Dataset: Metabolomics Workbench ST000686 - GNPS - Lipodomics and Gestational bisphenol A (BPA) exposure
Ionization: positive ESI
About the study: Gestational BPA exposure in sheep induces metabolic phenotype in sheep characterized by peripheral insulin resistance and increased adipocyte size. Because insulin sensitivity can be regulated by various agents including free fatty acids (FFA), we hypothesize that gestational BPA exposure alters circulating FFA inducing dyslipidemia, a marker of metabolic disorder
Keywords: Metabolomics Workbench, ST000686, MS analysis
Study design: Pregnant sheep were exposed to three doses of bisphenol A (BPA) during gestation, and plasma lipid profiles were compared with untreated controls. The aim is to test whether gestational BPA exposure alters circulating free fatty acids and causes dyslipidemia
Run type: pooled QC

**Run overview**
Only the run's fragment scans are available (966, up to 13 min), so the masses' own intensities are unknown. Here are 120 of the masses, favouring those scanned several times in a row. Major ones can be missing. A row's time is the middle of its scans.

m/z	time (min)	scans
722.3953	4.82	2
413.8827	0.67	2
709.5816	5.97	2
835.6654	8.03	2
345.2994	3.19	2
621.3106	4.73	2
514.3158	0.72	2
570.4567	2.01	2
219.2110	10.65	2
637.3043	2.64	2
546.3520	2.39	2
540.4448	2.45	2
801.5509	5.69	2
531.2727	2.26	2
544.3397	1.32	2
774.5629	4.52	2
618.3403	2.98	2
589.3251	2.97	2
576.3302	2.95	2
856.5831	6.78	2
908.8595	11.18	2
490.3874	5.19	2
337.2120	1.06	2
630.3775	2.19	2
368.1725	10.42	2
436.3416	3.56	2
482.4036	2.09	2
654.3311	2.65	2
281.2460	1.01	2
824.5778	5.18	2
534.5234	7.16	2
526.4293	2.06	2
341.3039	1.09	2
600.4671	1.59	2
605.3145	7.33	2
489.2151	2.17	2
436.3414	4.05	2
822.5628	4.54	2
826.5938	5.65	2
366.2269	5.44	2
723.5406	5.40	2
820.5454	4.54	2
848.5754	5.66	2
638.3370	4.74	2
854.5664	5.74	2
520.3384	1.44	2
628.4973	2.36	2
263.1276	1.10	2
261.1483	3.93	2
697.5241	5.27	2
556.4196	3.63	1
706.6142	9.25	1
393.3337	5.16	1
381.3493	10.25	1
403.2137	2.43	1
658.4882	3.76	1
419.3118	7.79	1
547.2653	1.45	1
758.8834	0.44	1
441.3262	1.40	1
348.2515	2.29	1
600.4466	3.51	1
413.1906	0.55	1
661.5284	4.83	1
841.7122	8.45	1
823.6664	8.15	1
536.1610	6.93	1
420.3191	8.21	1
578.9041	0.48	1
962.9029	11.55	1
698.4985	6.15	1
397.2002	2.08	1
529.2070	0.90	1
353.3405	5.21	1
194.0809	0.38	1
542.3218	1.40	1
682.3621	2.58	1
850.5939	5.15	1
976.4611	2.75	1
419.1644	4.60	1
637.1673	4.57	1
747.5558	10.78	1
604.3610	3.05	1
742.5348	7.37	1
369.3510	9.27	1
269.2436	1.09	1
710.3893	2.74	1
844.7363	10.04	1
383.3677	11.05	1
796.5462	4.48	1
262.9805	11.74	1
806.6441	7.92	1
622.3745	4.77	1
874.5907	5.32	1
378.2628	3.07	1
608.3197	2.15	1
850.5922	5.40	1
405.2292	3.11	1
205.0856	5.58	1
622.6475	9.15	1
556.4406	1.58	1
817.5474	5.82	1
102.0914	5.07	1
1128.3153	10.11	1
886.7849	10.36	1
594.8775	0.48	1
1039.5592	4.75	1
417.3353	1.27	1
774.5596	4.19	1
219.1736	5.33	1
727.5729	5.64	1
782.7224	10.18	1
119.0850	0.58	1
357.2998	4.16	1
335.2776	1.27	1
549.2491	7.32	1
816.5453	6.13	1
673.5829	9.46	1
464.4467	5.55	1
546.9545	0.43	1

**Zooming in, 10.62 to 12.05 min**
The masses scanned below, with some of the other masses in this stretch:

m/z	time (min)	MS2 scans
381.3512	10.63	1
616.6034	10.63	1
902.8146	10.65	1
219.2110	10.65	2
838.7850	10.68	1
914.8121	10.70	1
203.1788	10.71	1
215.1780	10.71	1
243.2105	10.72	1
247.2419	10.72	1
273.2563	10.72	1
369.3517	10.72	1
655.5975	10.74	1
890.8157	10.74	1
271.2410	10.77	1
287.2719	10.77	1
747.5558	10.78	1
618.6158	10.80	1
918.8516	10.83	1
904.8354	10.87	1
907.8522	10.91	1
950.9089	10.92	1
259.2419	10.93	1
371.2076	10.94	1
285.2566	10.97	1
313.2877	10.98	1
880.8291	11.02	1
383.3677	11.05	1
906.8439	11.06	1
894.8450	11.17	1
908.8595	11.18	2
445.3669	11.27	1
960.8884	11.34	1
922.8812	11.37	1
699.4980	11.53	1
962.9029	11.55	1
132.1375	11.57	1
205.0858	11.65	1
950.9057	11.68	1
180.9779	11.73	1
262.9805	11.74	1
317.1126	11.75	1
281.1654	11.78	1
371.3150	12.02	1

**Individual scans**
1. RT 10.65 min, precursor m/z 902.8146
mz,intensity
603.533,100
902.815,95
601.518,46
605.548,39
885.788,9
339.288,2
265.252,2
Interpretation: Lipid: TG 54:3 (C57H104O6, [M+NH4]+).
Peaks:
  601.518 C39H69O4+
  603.533 C39H71O4+
  605.548 C39H73O4+
  885.788 C57H105O6+ loss of NH3
  902.815 C57H108NO6+ precursor

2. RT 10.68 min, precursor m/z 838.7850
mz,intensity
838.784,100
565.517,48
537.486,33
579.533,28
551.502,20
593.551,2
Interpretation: Lipid: TG 49:0 (C52H100O6, [M+NH4]+).
Peaks:
  537.486 C34H65O4+
  551.502 C35H67O4+
  565.517 C36H69O4+
  579.533 C37H71O4+
  838.784 C52H104NO6+ precursor

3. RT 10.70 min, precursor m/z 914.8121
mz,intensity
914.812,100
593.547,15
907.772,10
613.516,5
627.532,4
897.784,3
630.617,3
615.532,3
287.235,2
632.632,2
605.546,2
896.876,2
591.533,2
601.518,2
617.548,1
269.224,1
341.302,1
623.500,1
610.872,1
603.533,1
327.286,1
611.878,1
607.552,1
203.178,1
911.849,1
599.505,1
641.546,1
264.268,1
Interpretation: triacylglycerol; TG 55:4; C58H104O6; [M+NH4]+.
Peaks:
  203.178 C15H23+
  264.268 C18H34N+
  269.224 C20H29+
  287.235 C20H31O+
  327.286 C20H39O3+
  341.302 C21H41O3+
  591.533 C38H71O4+
  593.547 C38H73O4+
  599.505 C39H67O4+
  601.518 C39H69O4+
  603.533 C39H71O4+
  605.546 C39H73O4+
  613.516 C40H69O4+
  615.532 C40H71O4+
  617.548 C40H73O4+
  627.532 C41H71O4+
  630.617 C42H80NO2+
  632.632 C42H82NO2+
  641.546 C42H73O4+
  897.784 C58H105O6+ loss of NH3
  914.812 C58H108NO6+ precursor

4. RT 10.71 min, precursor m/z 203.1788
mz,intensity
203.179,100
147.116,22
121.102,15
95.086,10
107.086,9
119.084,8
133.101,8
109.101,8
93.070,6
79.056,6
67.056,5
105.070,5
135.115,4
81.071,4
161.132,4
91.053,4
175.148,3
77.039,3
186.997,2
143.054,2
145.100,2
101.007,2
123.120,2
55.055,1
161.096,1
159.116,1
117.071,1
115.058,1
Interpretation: The ion is C15H23+. Estimated probability 1.00.
Peaks:
  55.055 C4H7+ loss of C11H16
  77.039 C6H5+ loss of C9H18
  81.071 C6H9+ loss of C9H14
  91.053 C7H7+ loss of C8H16
  93.070 C7H9+ loss of C8H14
  95.086 C7H11+ loss of C8H12
  105.070 C8H9+ loss of C7H14
  107.086 C8H11+ loss of C7H12
  109.101 C8H13+ loss of C7H10
  119.084 C9H11+ loss of C6H12
  121.102 C9H13+ loss of C6H10
  133.101 C10H13+ loss of C5H10
  135.115 C10H15+ loss of C5H8
  145.100 C11H13+ loss of C4H10
  147.116 C11H15+ loss of C4H8
  159.116 C12H15+ loss of C3H8
  161.132 C12H17+ loss of C3H6
  175.148 C13H19+ loss of C2H4
  203.179 C15H23+ precursor

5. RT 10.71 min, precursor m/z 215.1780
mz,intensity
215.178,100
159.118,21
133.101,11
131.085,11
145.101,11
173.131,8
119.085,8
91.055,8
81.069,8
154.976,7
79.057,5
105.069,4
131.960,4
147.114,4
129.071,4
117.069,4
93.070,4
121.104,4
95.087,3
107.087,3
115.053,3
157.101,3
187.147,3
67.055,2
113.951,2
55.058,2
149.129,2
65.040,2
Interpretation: The ion is C16H23+. Estimated probability 1.00.
Peaks:
  67.055 C5H7+ loss of C11H16
  81.069 C6H9+ loss of C10H14
  91.055 C7H7+ loss of C9H16
  93.070 C7H9+ loss of C9H14
  95.087 C7H11+ loss of C9H12
  105.069 C8H9+ loss of C8H14
  115.053 C9H7+ loss of C7H16
  117.069 C9H9+ loss of C7H14
  119.085 C9H11+ loss of C7H12
  129.071 C10H9+ loss of C6H14
  131.085 C10H11+ loss of C6H12
  133.101 C10H13+ loss of C6H10
  145.101 C11H13+ loss of C5H10
  157.101 C12H13+ loss of C4H10
  159.118 C12H15+ loss of C4H8
  173.131 C13H17+ loss of C3H6
  187.147 C14H19+ loss of C2H4
  215.178 C16H23+ precursor

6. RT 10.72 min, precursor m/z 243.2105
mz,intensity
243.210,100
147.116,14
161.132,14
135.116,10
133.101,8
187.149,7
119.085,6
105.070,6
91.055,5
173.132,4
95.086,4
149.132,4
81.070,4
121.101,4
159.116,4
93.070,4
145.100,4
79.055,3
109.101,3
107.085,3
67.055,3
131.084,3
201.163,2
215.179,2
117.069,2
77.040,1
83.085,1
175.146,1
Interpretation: The ion is C18H27+. Estimated probability 1.00.
Peaks:
  67.055 C5H7+ loss of C13H20
  77.040 C6H5+ loss of C12H22
  79.055 C6H7+ loss of C12H20
  81.070 C6H9+ loss of C12H18
  83.085 C6H11+ loss of C12H16
  91.055 C7H7+ loss of C11H20
  93.070 C7H9+ loss of C11H18
  95.086 C7H11+ loss of C11H16
  105.070 C8H9+ loss of C10H18
  107.085 C8H11+ loss of C10H16
  109.101 C8H13+ loss of C10H14
  117.069 C9H9+ loss of C9H18
  119.085 C9H11+ loss of C9H16
  121.101 C9H13+ loss of C9H14
  131.084 C10H11+ loss of C8H16
  133.101 C10H13+ loss of C8H14
  135.116 C10H15+ loss of C8H12
  145.100 C11H13+ loss of C7H14
  147.116 C11H15+ loss of C7H12
  149.132 C11H17+ loss of C7H10
  159.116 C12H15+ loss of C6H12
  161.132 C12H17+ loss of C6H10
  173.132 C13H17+ loss of C5H10
  175.146 C13H19+ loss of C5H8
  187.149 C14H19+ loss of C4H8
  201.163 C15H21+ loss of C3H6
  215.179 C16H23+ loss of C2H4
  243.210 C18H27+ precursor

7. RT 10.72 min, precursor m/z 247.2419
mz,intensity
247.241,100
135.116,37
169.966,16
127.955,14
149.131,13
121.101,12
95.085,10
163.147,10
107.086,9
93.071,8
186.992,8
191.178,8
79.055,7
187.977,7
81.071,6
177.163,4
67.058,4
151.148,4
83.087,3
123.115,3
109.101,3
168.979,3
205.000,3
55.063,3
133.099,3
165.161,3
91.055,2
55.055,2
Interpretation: The ion is C18H31+. Estimated probability 0.91.
Peaks:
  55.055 C4H7+ loss of C14H24
  79.055 C6H7+ loss of C12H24
  91.055 C7H7+ loss of C11H24
  93.071 C7H9+ loss of C11H22
  95.085 C7H11+ loss of C11H20
  107.086 C8H11+ loss of C10H20
  109.101 C8H13+ loss of C10H18
  121.101 C9H13+ loss of C9H18
  135.116 C10H15+ loss of C8H16
  149.131 C11H17+ loss of C7H14
  151.148 C11H19+ loss of C7H12
  163.147 C12H19+ loss of C6H12
  177.163 C13H21+ loss of C5H10
  191.178 C14H23+ loss of C4H8
  247.241 C18H31+ precursor

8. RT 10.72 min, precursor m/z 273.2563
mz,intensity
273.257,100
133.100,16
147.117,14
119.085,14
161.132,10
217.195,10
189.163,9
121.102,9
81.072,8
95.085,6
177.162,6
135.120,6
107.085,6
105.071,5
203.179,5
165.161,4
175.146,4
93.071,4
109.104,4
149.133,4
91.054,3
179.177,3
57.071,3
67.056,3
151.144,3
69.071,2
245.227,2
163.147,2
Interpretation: The ion is C20H33+. Estimated probability 1.00.
Peaks:
  57.071 C4H9+
  69.071 C5H9+
  91.054 C7H7+ loss of C13H26
  93.071 C7H9+ loss of C13H24
  95.085 C7H11+ loss of C13H22
  105.071 C8H9+ loss of C12H24
  107.085 C8H11+ loss of C12H22
  119.085 C9H11+ loss of C11H22
  121.102 C9H13+ loss of C11H20
  133.100 C10H13+ loss of C10H20
  147.117 C11H15+ loss of C9H18
  149.133 C11H17+ loss of C9H16
  161.132 C12H17+ loss of C8H16
  163.147 C12H19+ loss of C8H14
  175.146 C13H19+ loss of C7H14
  177.162 C13H21+ loss of C7H12
  179.177 C13H23+ loss of C7H10
  189.163 C14H21+ loss of C6H12
  203.179 C15H23+ loss of C5H10
  217.195 C16H25+ loss of C4H8
  245.227 C18H29+ loss of C2H4
  273.257 C20H33+ precursor

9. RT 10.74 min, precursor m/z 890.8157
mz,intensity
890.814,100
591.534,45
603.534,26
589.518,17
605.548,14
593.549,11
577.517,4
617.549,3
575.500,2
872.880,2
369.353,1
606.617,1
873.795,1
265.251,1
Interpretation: Lipid: TG 53:2 (C56H104O6, [M+NH4]+).
Peaks:
  575.500 C37H67O4+
  577.517 C37H69O4+
  589.518 C38H69O4+
  591.534 C38H71O4+
  593.549 C38H73O4+
  603.534 C39H71O4+
  605.548 C39H73O4+
  617.549 C40H73O4+
  890.814 C56H108NO6+ precursor

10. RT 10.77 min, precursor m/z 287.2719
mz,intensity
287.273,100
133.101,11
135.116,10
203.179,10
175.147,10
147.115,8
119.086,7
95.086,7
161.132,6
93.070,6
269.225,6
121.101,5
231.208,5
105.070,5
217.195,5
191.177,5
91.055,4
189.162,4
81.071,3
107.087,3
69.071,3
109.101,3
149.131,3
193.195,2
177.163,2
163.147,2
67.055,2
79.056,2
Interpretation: The ion is C21H35+. Estimated probability 0.95.
Peaks:
  67.055 C5H7+
  81.071 C6H9+
  91.055 C7H7+ loss of C14H28
  93.070 C7H9+ loss of C14H26
  95.086 C7H11+ loss of C14H24
  105.070 C8H9+ loss of C13H26
  109.101 C8H13+ loss of C13H22
  119.086 C9H11+ loss of C12H24
  121.101 C9H13+ loss of C12H22
  133.101 C10H13+ loss of C11H22
  135.116 C10H15+ loss of C11H20
  149.131 C11H17+ loss of C10H18
  161.132 C12H17+ loss of C9H18
  163.147 C12H19+ loss of C9H16
  175.147 C13H19+ loss of C8H16
  177.163 C13H21+ loss of C8H14
  189.162 C14H21+ loss of C7H14
  191.177 C14H23+ loss of C7H12
  193.195 C14H25+ loss of C7H10
  203.179 C15H23+ loss of C6H12
  217.195 C16H25+ loss of C5H10
  231.208 C17H27+ loss of C4H8
  287.273 C21H35+ precursor

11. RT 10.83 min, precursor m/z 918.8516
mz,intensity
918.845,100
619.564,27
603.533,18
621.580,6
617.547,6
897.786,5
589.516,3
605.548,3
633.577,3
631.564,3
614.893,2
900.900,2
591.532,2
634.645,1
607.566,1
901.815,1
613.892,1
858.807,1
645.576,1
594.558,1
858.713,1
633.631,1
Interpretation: Level 3: TG 55:2 | C58H108O6 | [M+NH4]+.
Peaks:
  589.516 C38H69O4+
  591.532 C38H71O4+
  603.533 C39H71O4+
  605.548 C39H73O4+
  607.566 C39H75O4+
  617.547 C40H73O4+
  619.564 C40H75O4+
  621.580 C40H77O4+
  631.564 C41H75O4+
  633.577 C41H77O4+
  634.645 C42H84NO2+
  901.815 C58H109O6+ loss of NH3
  918.845 C58H112NO6+ precursor

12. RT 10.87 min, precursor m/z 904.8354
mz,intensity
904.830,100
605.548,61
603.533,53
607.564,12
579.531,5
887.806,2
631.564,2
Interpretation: [M+NH4]+ of TG 54:2, C57H106O6 (rule-based lipid annotation).
Peaks:
  579.531 C37H71O4+
  603.533 C39H71O4+
  605.548 C39H73O4+
  607.564 C39H75O4+
  904.830 C57H110NO6+ precursor

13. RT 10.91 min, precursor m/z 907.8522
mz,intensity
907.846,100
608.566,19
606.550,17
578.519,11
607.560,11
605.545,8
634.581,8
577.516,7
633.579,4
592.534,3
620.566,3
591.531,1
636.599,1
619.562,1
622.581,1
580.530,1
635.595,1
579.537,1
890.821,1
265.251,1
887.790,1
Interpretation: Tentative composition C57H112NO6+. Estimated probability 0.85. Likely class: Glycerolipids. The selected precursor is its M+1 isotope peak.

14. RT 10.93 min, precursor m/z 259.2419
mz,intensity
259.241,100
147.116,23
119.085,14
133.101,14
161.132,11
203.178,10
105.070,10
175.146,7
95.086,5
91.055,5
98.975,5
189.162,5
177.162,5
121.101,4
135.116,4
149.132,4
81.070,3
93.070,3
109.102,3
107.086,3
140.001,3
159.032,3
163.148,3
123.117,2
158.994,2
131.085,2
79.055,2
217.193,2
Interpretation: The ion is C19H31+. Estimated probability 0.95.
Peaks:
  79.055 C6H7+ loss of C13H24
  81.070 C6H9+ loss of C13H22
  91.055 C7H7+ loss of C12H24
  93.070 C7H9+ loss of C12H22
  95.086 C7H11+ loss of C12H20
  105.070 C8H9+ loss of C11H22
  107.086 C8H11+ loss of C11H20
  109.102 C8H13+ loss of C11H18
  119.085 C9H11+ loss of C10H20
  121.101 C9H13+ loss of C10H18
  123.117 C9H15+ loss of C10H16
  131.085 C10H11+ loss of C9H20
  133.101 C10H13+ loss of C9H18
  135.116 C10H15+ loss of C9H16
  147.116 C11H15+ loss of C8H16
  149.132 C11H17+ loss of C8H14
  161.132 C12H17+ loss of C7H14
  163.148 C12H19+ loss of C7H12
  175.146 C13H19+ loss of C6H12
  177.162 C13H21+ loss of C6H10
  189.162 C14H21+ loss of C5H10
  203.178 C15H23+ loss of C4H8
  217.193 C16H25+ loss of C3H6
  259.241 C19H31+ precursor

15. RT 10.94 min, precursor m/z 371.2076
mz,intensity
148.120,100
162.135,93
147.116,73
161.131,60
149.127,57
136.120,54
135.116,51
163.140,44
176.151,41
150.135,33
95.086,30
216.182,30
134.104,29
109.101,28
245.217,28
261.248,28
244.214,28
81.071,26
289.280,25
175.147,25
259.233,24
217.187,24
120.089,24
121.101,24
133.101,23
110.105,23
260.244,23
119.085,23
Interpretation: Fragments with one fitting formula: 149.127 C6H17N2O2+, 109.101 C8H13+, 95.086 C7H11+, 81.071 C6H9+.

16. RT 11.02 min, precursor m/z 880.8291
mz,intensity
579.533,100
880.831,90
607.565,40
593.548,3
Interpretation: C55H110NO6+; most likely C55H106O6 as [M+NH4]+. No structure assigned. Estimated probability 1.00. Likely class: Glycerolipids.
Peaks:
  579.533 C37H71O4+
  607.565 C39H75O4+
  880.831 C55H110NO6+ precursor

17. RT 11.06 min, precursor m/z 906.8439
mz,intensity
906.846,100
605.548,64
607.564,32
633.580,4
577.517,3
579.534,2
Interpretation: Level 3: TG 54:1 | C57H108O6 | [M+NH4]+.
Peaks:
  577.517 C37H69O4+
  605.548 C39H73O4+
  607.564 C39H75O4+
  633.580 C41H77O4+
  906.846 C57H112NO6+ precursor

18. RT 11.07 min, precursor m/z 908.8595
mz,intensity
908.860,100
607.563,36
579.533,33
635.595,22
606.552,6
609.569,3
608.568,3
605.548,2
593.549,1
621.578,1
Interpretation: Lipid: TG 54:0 (C57H110O6, [M+NH4]+).
Peaks:
  579.533 C37H71O4+
  593.549 C38H73O4+
  607.563 C39H75O4+
  635.595 C41H79O4+
  908.860 C57H114NO6+ precursor

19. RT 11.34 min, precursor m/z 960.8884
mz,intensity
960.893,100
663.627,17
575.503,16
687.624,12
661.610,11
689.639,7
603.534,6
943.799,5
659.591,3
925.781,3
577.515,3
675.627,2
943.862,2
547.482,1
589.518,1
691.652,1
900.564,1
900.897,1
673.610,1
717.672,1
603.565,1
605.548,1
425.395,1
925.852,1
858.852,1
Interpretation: Tentative composition C61H118NO6+.
Peaks:
  575.503 C37H67O4+
  577.515 C37H69O4+
  589.518 C38H69O4+
  603.534 C39H71O4+
  603.565 C40H75O3+
  605.548 C39H73O4+
  659.591 C43H79O4+
  661.610 C43H81O4+
  663.627 C43H83O4+
  673.610 C44H81O4+
  675.627 C44H83O4+
  687.624 C45H83O4+
  689.639 C45H85O4+
  691.652 C45H87O4+
  717.672 C47H89O4+
  943.862 C61H115O6+ loss of NH3
  960.893 C61H118NO6+ precursor

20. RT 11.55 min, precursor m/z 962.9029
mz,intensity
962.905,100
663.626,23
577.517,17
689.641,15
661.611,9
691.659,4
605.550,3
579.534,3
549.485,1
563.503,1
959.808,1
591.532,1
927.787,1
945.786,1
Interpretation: Tentative composition C61H120NO6+.
Peaks:
  549.485 C35H65O4+
  563.503 C36H67O4+
  577.517 C37H69O4+
  579.534 C37H71O4+
  605.550 C39H73O4+
  661.611 C43H81O4+
  663.626 C43H83O4+
  689.641 C45H85O4+
  691.659 C45H87O4+
  962.905 C61H120NO6+ precursor

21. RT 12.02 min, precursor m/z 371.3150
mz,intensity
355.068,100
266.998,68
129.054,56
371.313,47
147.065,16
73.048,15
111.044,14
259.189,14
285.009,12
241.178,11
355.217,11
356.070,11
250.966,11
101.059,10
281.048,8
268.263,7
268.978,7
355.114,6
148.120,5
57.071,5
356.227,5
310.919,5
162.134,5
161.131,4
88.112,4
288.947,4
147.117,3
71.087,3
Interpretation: The ion is C22H43O4+.

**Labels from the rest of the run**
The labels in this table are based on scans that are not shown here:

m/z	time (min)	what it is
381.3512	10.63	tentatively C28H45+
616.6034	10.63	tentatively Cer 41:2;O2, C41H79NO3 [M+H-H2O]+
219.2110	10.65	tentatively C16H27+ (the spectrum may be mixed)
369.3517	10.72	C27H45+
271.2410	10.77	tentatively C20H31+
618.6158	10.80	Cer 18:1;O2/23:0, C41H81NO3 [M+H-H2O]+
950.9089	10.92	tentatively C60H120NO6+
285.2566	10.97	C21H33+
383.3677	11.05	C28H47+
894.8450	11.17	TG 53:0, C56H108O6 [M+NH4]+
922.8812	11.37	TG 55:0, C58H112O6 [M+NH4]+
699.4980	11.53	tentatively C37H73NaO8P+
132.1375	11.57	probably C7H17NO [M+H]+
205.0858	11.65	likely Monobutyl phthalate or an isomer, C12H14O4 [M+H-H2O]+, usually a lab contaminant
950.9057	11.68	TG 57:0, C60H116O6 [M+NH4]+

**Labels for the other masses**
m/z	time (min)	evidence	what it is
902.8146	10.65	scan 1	TG 54:3, C57H104O6 [M+NH4]+
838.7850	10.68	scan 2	TG 49:0, C52H100O6 [M+NH4]+
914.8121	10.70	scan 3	TG 55:4, C58H104O6 [M+NH4]+
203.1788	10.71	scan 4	C15H23+
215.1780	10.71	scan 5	C16H23+
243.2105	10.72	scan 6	C18H27+
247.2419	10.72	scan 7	C18H31+
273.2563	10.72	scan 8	C20H33+
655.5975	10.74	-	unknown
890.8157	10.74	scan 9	TG 53:2, C56H104O6 [M+NH4]+
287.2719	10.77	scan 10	C21H35+
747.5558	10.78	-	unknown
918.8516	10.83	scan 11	TG 55:2, C58H108O6 [M+NH4]+
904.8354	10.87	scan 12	TG 54:2, C57H106O6 [M+NH4]+
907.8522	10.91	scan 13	perhaps an isotope peak of C57H112NO6+
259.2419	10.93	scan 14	C19H31+
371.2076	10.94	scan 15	unknown
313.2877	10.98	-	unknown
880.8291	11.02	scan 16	probably C55H106O6 [M+NH4]+
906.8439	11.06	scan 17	TG 54:1, C57H108O6 [M+NH4]+
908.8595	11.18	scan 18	TG 54:0, C57H110O6 [M+NH4]+
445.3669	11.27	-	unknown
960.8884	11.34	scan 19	tentatively C61H118NO6+
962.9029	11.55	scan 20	tentatively C61H120NO6+
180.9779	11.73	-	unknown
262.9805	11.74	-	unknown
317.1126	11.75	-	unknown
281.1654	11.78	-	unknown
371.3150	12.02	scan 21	probably C22H43O4+